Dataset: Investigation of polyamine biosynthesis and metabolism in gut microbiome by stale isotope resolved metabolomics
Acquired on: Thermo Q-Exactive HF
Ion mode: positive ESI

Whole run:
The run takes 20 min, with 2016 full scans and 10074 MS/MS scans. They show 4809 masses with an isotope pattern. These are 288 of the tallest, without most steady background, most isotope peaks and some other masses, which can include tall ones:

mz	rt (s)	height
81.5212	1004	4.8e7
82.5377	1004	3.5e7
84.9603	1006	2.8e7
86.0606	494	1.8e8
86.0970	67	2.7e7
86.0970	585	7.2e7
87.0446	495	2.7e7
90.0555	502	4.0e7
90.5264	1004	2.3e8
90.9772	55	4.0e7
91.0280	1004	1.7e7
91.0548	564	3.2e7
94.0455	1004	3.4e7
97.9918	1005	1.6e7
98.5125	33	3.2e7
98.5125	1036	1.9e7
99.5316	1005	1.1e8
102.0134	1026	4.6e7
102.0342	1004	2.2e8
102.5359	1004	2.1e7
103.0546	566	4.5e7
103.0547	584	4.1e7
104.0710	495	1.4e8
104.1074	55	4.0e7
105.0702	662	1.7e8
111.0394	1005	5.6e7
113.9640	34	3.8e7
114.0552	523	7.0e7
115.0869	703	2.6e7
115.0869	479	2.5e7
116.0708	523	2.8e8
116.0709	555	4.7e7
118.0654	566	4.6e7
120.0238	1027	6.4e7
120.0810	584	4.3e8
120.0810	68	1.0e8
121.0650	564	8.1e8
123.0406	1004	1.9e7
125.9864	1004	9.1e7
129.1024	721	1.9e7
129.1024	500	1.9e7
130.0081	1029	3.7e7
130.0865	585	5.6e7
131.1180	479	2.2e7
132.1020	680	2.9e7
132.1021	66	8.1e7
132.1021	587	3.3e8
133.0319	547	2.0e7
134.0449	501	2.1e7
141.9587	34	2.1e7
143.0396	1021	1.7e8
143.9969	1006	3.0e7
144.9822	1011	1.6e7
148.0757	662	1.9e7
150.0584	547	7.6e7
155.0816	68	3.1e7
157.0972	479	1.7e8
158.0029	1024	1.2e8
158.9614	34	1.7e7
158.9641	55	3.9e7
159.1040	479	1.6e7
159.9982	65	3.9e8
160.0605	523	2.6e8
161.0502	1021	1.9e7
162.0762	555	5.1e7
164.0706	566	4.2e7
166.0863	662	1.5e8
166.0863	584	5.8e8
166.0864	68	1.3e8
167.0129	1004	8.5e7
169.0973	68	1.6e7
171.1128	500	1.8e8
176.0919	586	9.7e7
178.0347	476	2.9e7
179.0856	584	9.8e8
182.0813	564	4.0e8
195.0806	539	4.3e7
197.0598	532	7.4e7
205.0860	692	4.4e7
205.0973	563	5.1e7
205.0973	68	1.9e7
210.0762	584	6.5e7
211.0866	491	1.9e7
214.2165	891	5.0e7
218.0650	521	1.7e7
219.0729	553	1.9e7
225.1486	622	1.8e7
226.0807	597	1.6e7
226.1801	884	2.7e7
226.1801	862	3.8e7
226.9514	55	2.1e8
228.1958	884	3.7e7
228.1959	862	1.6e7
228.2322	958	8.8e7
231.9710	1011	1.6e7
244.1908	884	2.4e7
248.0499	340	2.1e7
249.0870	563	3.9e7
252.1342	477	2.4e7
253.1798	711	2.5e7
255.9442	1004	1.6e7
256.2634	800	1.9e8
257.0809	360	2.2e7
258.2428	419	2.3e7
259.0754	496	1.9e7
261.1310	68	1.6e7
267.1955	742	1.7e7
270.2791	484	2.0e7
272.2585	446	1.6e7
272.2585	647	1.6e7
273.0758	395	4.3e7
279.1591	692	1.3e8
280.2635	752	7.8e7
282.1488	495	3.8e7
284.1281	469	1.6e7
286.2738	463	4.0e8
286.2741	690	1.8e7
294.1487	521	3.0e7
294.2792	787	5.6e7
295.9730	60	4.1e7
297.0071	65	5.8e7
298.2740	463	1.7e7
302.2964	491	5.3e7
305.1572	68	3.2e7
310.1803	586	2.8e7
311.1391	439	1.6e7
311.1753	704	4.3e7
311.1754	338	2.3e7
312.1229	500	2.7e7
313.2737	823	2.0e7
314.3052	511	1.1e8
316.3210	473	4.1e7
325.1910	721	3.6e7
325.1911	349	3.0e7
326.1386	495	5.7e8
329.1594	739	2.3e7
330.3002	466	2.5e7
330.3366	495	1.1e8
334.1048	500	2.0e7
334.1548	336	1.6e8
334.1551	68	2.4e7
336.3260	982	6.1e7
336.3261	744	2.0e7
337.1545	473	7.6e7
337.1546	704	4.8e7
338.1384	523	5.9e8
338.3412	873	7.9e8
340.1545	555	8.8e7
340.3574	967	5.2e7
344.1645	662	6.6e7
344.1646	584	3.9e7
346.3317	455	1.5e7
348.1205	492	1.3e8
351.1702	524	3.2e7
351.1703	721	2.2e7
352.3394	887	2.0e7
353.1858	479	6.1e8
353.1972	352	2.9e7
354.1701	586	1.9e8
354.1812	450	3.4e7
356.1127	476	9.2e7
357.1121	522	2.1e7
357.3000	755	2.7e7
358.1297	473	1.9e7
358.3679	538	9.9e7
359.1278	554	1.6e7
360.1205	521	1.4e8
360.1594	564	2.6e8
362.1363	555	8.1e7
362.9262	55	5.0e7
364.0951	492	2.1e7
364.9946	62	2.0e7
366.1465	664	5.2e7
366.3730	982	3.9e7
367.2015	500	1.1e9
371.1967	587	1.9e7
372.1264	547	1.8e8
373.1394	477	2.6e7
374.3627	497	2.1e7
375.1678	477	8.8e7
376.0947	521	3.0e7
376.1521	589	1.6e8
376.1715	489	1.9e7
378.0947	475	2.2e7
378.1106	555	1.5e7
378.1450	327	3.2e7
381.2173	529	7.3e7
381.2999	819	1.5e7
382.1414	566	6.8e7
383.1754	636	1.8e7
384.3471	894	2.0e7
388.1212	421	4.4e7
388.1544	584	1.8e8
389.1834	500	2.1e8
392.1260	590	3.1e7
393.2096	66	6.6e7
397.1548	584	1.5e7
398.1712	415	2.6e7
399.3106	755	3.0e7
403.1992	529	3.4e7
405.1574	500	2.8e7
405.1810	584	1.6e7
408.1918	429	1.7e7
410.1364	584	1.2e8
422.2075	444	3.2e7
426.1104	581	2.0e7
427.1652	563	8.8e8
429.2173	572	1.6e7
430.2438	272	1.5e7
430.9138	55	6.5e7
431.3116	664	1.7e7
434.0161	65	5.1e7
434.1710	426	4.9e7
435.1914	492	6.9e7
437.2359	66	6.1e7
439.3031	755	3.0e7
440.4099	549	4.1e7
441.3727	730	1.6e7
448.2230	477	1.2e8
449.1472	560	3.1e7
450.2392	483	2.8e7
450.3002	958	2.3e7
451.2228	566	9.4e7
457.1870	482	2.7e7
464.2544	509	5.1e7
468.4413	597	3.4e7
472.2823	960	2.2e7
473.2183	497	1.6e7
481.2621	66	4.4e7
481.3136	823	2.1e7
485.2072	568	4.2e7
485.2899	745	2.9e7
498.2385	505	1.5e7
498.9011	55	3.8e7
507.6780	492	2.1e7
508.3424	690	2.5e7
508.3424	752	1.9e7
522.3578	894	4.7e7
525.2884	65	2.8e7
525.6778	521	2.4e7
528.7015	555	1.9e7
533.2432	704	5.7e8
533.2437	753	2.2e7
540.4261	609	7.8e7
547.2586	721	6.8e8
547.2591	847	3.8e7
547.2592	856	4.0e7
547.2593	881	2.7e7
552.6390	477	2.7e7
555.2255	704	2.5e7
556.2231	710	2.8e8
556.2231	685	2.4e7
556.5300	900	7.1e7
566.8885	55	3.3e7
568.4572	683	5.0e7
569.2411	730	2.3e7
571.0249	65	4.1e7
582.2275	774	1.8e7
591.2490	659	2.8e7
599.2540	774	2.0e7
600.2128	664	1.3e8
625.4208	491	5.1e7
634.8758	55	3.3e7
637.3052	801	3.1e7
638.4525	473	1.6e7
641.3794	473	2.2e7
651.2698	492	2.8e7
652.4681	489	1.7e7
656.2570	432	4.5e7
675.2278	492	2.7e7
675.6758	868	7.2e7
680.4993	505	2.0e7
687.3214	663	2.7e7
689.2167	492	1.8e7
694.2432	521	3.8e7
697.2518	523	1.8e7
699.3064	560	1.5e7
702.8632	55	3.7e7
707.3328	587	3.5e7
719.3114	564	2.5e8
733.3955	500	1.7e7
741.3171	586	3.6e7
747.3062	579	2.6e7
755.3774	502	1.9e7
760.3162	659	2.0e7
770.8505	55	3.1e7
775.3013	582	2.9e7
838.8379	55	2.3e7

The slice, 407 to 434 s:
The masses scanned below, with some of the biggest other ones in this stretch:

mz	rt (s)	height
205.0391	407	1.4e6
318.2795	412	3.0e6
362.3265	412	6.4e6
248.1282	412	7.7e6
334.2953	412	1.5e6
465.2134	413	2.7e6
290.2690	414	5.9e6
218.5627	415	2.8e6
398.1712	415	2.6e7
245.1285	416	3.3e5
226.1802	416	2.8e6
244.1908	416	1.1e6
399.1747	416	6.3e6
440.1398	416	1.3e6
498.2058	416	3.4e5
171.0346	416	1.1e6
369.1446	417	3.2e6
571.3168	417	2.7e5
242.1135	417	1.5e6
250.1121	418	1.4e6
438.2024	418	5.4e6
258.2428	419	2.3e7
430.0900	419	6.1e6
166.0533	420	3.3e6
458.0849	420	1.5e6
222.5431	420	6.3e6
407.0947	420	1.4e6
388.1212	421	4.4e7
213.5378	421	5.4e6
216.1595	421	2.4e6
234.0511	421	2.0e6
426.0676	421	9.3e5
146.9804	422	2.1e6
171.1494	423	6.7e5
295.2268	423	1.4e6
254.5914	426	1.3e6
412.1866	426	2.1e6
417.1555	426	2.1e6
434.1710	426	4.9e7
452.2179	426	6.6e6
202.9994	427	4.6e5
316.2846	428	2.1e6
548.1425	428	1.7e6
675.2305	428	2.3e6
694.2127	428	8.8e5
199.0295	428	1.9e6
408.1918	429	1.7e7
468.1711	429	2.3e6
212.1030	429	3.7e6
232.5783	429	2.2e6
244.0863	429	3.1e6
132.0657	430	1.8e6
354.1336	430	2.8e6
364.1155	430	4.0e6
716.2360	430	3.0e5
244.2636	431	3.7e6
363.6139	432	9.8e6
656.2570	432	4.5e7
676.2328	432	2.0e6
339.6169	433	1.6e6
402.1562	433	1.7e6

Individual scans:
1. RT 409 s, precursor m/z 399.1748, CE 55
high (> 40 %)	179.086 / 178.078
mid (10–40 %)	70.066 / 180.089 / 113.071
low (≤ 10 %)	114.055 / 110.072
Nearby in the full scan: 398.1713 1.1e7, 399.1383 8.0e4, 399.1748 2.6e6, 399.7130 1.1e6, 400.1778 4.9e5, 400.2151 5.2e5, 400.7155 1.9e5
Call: [M+H]+ of C21H23N3O5; best candidate, uncertain: Fmoc-Cit-OH, NC(=O)NCCCC(NC(=O)OCC1c2ccccc2-c2ccccc21)C(=O)O. Estimated probability 0.62. Likely class: Fluorenes. What was isolated is the M+1 isotope of that ion.

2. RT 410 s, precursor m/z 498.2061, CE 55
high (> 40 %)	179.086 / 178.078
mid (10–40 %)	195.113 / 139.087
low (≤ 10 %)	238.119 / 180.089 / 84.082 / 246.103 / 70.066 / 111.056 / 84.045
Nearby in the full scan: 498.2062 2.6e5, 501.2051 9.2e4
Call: By mass alone: 139.087 C7H11N2O+, 84.082 C5H10N+, 70.066 C4H8N+.

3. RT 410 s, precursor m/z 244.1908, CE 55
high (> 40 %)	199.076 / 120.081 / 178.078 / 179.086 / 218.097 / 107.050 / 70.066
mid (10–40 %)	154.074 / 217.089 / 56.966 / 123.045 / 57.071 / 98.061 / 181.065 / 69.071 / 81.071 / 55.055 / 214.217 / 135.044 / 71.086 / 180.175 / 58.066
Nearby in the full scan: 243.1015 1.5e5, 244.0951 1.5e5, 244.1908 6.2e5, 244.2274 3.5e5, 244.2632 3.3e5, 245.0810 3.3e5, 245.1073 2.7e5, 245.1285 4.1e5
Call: Tentative composition C13H26NO3+. This ion alone may not settle the call. Much of the strong signal is not assigned to this ion. The spectrum may be mixed.

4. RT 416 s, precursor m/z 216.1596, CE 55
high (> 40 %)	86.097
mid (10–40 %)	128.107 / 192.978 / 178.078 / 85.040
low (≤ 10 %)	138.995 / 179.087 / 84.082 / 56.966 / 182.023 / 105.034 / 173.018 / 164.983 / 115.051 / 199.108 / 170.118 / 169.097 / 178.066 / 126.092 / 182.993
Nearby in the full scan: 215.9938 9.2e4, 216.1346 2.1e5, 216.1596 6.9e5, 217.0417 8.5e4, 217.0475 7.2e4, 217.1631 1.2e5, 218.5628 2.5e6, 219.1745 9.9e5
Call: [M+H]+ of C11H21NO3; a weak lead is Ethyl 3-(N-butylacetamido)propionate, CCCCN(CCC(=O)OCC)C(C)=O or something close to it. Estimated probability 0.67.
Ranked candidates for C11H21NO3 [M+H]+: Ethyl 3-(N-butylacetamido)propionate, CCCCN(CCC(=O)OCC)C(C)=O (30%); something else (70%)
Peak assignments: 84.082 = C5H10N+; 86.097 = C5H12N+; 105.034 = C7H5O+; 128.107 = C7H14NO+ loss of C4H8O2; 170.118 = C9H16NO2+ loss of C2H6O

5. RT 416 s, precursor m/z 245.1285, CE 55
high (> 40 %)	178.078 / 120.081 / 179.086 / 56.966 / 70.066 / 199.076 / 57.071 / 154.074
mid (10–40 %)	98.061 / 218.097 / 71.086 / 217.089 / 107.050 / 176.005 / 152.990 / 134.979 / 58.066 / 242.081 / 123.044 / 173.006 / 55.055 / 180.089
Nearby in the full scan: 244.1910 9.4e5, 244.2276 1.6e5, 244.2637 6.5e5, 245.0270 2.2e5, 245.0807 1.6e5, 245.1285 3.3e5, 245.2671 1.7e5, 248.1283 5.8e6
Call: Tentative composition C14H17N2O2+. Estimated probability 0.86. The spectrum may be mixed.
Ranked candidates for C14H16N2O2 [M+H]+: cyclo(L-Phe-D-Pro), O=C1NC(Cc2ccccc2)C(=O)N2CCCC12 (26%); something else (74%)
Peak assignments: 55.055 = C4H7+; 57.071 = C4H9+; 58.066 = C3H8N+; 70.066 = C4H8N+; 71.086 = C5H11+; 98.061 = C5H8NO+; 107.050 = C7H7O+; 120.081 = C8H10N+; 123.044 = C7H7O2+; 154.074 = C7H10N2O2+•; 199.076 = C13H11O2+ loss of CH6N2

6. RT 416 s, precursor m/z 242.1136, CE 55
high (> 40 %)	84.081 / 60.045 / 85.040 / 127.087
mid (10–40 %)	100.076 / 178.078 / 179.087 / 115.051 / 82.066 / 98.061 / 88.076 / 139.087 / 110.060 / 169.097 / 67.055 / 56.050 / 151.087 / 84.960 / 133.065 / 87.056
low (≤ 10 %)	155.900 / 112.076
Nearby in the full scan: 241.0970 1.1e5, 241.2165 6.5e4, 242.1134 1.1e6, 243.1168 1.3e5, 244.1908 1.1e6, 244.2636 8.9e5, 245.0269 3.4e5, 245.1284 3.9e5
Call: Tentative composition C10H16N3O4+. Estimated probability 0.88.
Peak assignments: 56.050 = C3H6N+; 60.045 = C2H6NO+; 67.055 = C5H7+; 82.066 = C5H8N+; 84.081 = C5H10N+; 85.040 = C3H5N2O+; 87.056 = C3H7N2O+; 88.076 = C4H10NO+; 98.061 = C5H8NO+; 100.076 = C5H10NO+; 110.060 = C6H8NO+; 112.076 = C6H10NO+; 115.051 = C4H7N2O2+; 127.087 = C6H11N2O+; 133.065 = C9H9O+; 139.087 = C7H11N2O+; 151.087 = C8H11N2O+ loss of C2H5NO3; 169.097 = C8H13N2O2+ loss of C2H3NO2

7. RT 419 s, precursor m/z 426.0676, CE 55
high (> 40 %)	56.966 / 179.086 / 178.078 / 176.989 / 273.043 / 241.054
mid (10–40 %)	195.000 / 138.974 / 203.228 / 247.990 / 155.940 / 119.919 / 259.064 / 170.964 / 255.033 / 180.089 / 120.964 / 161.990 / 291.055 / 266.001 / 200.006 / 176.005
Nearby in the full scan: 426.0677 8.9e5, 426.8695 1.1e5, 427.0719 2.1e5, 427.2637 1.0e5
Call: Unassigned.

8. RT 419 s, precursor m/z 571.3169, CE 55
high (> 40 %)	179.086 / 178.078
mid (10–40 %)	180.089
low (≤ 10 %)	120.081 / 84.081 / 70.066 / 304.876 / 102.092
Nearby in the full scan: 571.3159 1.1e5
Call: Tentative composition C35H43N2O5+. Estimated probability 0.78.
Peak assignments: 70.066 = C4H8N+; 84.081 = C5H10N+; 120.081 = C8H10N+; 178.078 = C14H10+•; 179.086 = C14H11+

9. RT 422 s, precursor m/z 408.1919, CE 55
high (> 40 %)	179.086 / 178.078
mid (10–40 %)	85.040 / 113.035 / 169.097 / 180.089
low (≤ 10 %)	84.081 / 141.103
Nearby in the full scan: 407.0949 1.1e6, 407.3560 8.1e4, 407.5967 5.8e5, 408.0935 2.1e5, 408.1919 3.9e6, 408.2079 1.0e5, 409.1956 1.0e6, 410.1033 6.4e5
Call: Likely formula C23H25N3O4 ([M+H]+, ion C23H26N3O4+). Estimated probability 0.73. Likely class: Fluorenes.
Ranked candidates for C23H25N3O4 [M+H]+: O=C1CNC(=O)C(CCCCNC(=O)OCC2c3ccccc3-c3ccccc32)N1 (42%); something else (58%)
Peak assignments: 84.081 = C5H10N+; 85.040 = C3H5N2O+; 113.035 = C4H5N2O2+; 169.097 = C8H13N2O2+; 178.078 = C14H10+•; 179.086 = C14H11+

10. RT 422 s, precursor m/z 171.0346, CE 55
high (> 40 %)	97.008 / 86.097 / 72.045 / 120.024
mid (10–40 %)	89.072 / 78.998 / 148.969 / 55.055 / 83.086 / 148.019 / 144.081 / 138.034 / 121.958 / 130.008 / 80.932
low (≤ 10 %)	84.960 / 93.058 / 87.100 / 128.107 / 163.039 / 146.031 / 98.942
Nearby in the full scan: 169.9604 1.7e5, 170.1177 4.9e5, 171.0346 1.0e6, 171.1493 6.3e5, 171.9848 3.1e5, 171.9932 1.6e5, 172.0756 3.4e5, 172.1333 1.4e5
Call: Unassigned.

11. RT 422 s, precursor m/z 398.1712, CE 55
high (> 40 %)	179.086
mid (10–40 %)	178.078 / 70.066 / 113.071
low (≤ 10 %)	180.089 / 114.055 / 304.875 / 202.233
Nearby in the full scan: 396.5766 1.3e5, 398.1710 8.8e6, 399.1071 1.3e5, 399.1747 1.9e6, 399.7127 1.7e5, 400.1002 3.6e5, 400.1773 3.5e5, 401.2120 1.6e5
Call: [M+H]+ of C21H23N3O5; best candidate, uncertain: Fmoc-Cit-OH, NC(=O)NCCCC(NC(=O)OCC1c2ccccc2-c2ccccc21)C(=O)O. Estimated probability 0.68. Likely class: Fluorenes.
Ranked candidates for C21H23N3O5 [M+H]+: Fmoc-Cit-OH, NC(=O)NCCCC(NC(=O)OCC1c2ccccc2-c2ccccc21)C(=O)O (68%); NC(CCCNC(=O)NC(=O)OCC1c2ccccc2-c2ccccc21)C(=O)O (9%); something else (23%)
Peak assignments: 70.066 = C4H8N+; 113.071 = C5H9N2O+; 114.055 = C5H8NO2+; 178.078 = C14H10+•; 179.086 = C14H11+

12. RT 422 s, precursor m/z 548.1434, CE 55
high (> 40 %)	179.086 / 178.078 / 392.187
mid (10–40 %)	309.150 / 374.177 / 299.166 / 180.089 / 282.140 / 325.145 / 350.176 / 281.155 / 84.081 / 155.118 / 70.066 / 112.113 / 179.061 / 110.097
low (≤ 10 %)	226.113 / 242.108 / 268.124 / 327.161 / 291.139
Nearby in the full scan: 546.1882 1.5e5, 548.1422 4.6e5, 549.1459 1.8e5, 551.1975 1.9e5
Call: By mass alone: 155.118 C8H15N2O+, 112.113 C7H14N+, 110.097 C7H12N+, 84.081 C5H10N+, 70.066 C4H8N+. Commonly read as 84.081 (lysine or pipecolate immonium), though other structures fit.

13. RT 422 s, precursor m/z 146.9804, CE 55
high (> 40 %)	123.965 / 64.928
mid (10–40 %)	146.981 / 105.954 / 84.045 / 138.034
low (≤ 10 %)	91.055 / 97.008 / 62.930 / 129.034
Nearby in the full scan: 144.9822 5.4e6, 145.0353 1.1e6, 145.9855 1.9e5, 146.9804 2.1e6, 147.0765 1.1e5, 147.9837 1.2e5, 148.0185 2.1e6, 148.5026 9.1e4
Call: Reads as inorganic or metal-containing ion. Estimated probability 0.80.

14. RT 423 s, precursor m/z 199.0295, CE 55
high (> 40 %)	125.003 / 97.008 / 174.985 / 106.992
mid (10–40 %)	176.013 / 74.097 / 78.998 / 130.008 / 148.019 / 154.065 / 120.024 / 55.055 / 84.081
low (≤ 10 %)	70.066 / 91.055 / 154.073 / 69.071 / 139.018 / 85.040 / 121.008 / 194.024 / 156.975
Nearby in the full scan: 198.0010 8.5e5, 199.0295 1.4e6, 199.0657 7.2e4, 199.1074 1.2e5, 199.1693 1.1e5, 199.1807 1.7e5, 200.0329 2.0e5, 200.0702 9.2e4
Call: By mass alone: 91.055 C7H7+, 85.040 C3H5N2O+.

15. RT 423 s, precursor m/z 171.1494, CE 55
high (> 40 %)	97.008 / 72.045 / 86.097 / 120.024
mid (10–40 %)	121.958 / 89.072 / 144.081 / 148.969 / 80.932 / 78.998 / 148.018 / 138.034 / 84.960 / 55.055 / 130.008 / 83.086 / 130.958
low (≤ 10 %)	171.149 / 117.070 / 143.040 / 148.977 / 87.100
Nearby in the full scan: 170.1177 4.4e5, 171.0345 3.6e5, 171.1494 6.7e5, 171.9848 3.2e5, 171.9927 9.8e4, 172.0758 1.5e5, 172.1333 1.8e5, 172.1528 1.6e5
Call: Tentative composition C9H19N2O+. Much of the strong signal is not assigned to this ion.

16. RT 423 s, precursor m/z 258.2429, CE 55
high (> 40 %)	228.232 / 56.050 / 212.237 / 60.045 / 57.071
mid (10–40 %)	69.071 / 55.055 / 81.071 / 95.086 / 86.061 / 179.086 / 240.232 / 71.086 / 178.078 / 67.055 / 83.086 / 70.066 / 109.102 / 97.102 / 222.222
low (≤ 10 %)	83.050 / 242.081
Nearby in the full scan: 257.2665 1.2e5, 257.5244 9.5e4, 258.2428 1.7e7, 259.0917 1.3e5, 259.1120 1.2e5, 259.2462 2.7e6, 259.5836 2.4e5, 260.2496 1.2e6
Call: Composition C15H32NO2+; not identified further. Estimated probability 1.00.
Peak assignments: 55.055 = C4H7+; 56.050 = C3H6N+; 57.071 = C4H9+; 60.045 = C2H6NO+; 67.055 = C5H7+; 69.071 = C5H9+; 70.066 = C4H8N+; 71.086 = C5H11+; 81.071 = C6H9+; 83.050 = C5H7O+; 83.086 = C6H11+; 86.061 = C4H8NO+; 95.086 = C7H11+; 97.102 = C7H13+; 109.102 = C8H13+; 212.237 = C14H30N+ loss of CH2O2; 228.232 = C14H30NO+ loss of CH2O

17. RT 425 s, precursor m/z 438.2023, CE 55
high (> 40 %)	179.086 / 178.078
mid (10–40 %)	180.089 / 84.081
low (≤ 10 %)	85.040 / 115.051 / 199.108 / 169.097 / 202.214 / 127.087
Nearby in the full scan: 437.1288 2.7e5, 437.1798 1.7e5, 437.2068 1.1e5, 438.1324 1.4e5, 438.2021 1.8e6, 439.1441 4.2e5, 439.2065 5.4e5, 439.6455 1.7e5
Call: Likely formula C24H27N3O5 ([M+H]+, ion C24H28N3O5+). Estimated probability 0.83. Likely class: Fluorenes.
Peak assignments: 84.081 = C5H10N+; 85.040 = C3H5N2O+; 115.051 = C4H7N2O2+; 169.097 = C8H13N2O2+; 178.078 = C14H10+•; 179.086 = C14H11+; 199.108 = C9H15N2O3+

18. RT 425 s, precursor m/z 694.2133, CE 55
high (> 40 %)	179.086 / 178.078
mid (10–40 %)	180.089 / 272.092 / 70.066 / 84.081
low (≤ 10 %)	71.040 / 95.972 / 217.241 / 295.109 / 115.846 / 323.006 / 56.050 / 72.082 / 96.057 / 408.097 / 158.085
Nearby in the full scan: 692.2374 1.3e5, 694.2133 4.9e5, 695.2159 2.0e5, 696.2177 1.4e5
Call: By mass alone: 84.081 C5H10N+, 70.066 C4H8N+.

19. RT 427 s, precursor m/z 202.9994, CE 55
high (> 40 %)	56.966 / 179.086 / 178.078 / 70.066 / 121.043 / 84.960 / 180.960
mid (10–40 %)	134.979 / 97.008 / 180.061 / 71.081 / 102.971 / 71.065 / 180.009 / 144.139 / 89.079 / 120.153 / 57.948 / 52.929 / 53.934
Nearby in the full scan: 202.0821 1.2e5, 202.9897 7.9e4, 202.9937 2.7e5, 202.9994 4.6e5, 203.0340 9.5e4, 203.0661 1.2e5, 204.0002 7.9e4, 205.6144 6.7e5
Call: Unassigned. The spectrum may be mixed.

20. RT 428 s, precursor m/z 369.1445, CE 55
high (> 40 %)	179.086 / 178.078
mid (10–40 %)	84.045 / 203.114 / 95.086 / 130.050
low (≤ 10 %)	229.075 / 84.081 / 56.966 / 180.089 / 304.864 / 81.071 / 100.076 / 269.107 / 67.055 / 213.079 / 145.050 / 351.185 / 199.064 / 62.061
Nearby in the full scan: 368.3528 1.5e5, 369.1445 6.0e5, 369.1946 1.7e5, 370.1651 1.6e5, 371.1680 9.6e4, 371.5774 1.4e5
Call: Likely formula C20H20N2O5 ([M+H]+, ion C20H21N2O5+). Estimated probability 0.84. Likely class: Carboxylic acids and derivatives.
Ranked candidates: Fmoc-glutamine, NC(=O)CCC(NC(=O)OCC1c2ccccc2-c2ccccc21)C(=O)O as [M+H]+ (50%); O=C(O)C1CCC(=O)N1C(=O)OCC1c2ccccc2-c2ccccc21 as [M+NH4]+ (4%); O=C1CC(C(=O)O)N(C(=O)OCC2c3ccccc3-c3ccccc32)C1 as [M+NH4]+ (3%); something else (43%)
Peak assignments: 67.055 = C5H7+; 81.071 = C6H9+; 84.045 = C4H6NO+; 84.081 = C5H10N+; 95.086 = C7H11+; 100.076 = C5H10NO+; 130.050 = C5H8NO3+; 178.078 = C14H10+•; 179.086 = C14H11+

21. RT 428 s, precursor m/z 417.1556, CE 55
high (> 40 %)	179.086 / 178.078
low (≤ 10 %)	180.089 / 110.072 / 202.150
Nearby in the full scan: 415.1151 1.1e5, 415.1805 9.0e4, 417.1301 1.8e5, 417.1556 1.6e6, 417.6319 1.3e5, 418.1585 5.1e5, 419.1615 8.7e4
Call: Unknown.

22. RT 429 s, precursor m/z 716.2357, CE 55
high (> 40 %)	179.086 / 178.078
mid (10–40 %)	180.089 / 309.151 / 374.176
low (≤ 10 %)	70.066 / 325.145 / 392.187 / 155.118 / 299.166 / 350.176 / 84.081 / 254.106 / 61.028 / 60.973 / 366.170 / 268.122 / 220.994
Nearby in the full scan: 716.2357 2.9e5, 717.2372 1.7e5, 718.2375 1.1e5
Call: By mass alone: 155.118 C8H15N2O+, 70.066 C4H8N+.

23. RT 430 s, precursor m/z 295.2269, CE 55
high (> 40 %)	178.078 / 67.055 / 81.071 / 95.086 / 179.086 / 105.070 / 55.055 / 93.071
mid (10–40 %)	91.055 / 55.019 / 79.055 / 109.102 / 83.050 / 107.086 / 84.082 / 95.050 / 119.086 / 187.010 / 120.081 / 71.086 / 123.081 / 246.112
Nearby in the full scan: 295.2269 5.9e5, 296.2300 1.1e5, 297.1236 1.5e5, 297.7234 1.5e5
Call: By mass alone: 123.081 C8H11O+, 119.086 C9H11+, 109.102 C8H13+, 107.086 C8H11+, 105.070 C8H9+, 95.086 C7H11+, 95.050 C6H7O+, 93.071 C7H9+, 91.055 C7H7+, 84.082 C5H10N+, 83.050 C5H7O+, 81.071 C6H9+, 79.055 C6H7+, 67.055 C5H7+. Commonly read as 91.055 (benzyl or tropylium), 84.082 (lysine or pipecolate immonium), though other structures fit.

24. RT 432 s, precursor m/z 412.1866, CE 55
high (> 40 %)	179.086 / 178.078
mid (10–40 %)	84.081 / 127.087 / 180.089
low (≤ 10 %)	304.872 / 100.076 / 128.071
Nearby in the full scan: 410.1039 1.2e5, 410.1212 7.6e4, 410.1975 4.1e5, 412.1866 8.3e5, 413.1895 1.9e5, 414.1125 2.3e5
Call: [M+H]+ of C22H25N3O5; best candidate, uncertain: NC(=O)NCCCCC(NC(=O)OCC1c2ccccc2-c2ccccc21)C(=O)O. Estimated probability 0.64. Likely class: Fluorenes.
Ranked candidates for C22H25N3O5 [M+H]+: NC(=O)NCCCCC(NC(=O)OCC1c2ccccc2-c2ccccc21)C(=O)O (64%); something else (36%)
Peak assignments: 84.081 = C5H10N+; 100.076 = C5H10NO+; 127.087 = C6H11N2O+; 178.078 = C14H10+•; 179.086 = C14H11+

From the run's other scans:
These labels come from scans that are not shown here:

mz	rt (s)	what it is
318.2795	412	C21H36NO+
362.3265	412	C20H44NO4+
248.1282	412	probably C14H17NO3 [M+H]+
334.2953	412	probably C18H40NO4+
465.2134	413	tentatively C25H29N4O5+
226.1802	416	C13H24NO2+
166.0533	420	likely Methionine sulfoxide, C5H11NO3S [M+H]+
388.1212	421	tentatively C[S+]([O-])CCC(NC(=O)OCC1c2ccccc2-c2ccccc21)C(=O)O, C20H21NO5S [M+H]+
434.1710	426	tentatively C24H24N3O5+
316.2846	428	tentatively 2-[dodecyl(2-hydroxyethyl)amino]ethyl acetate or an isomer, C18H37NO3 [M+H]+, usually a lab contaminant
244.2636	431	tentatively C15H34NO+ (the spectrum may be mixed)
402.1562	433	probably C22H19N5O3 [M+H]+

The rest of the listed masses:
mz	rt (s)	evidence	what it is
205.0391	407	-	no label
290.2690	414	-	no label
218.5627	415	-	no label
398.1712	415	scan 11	tentatively Fmoc-Cit-OH, C21H23N3O5 [M+H]+
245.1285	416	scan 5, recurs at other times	tentatively C14H17N2O2+ (the spectrum may be mixed) (perhaps background, or a peak's tail)
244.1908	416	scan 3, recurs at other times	tentatively C13H26NO3+ (the spectrum may be mixed) (perhaps background, or a peak's tail)
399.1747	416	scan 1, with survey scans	probably an isotope peak of 398.1712
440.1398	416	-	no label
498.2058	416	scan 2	no label
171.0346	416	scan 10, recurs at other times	no label (perhaps background, or a peak's tail)
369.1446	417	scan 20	probably C20H20N2O5 [M+H]+
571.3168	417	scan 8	tentatively C35H43N2O5+
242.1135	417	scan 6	tentatively C10H16N3O4+
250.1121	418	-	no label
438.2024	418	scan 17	probably C24H27N3O5 [M+H]+
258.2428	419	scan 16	C15H32NO2+
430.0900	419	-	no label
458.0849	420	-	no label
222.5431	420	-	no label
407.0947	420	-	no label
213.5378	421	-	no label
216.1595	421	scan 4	tentatively Ethyl 3-(N-butylacetamido)propionate or an isomer, C11H21NO3 [M+H]+
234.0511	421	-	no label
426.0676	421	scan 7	no label
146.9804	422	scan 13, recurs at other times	probably an inorganic or metal-containing ion (perhaps background, or a peak's tail)
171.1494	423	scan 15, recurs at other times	tentatively C9H19N2O+ (the spectrum may be mixed) (perhaps background, or a peak's tail)
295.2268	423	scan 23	no label
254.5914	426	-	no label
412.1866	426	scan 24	tentatively NC(=O)NCCCCC(NC(=O)OCC1c2ccccc2-c2ccccc21)C(=O)O, C22H25N3O5 [M+H]+
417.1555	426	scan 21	no label
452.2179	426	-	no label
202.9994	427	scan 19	no label
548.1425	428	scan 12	no label
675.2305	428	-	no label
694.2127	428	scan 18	no label
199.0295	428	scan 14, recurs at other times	no label (perhaps background, or a peak's tail)
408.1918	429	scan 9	probably C23H25N3O4 [M+H]+
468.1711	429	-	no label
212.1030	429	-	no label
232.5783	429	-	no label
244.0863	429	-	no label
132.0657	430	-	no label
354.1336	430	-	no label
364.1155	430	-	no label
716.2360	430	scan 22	no label
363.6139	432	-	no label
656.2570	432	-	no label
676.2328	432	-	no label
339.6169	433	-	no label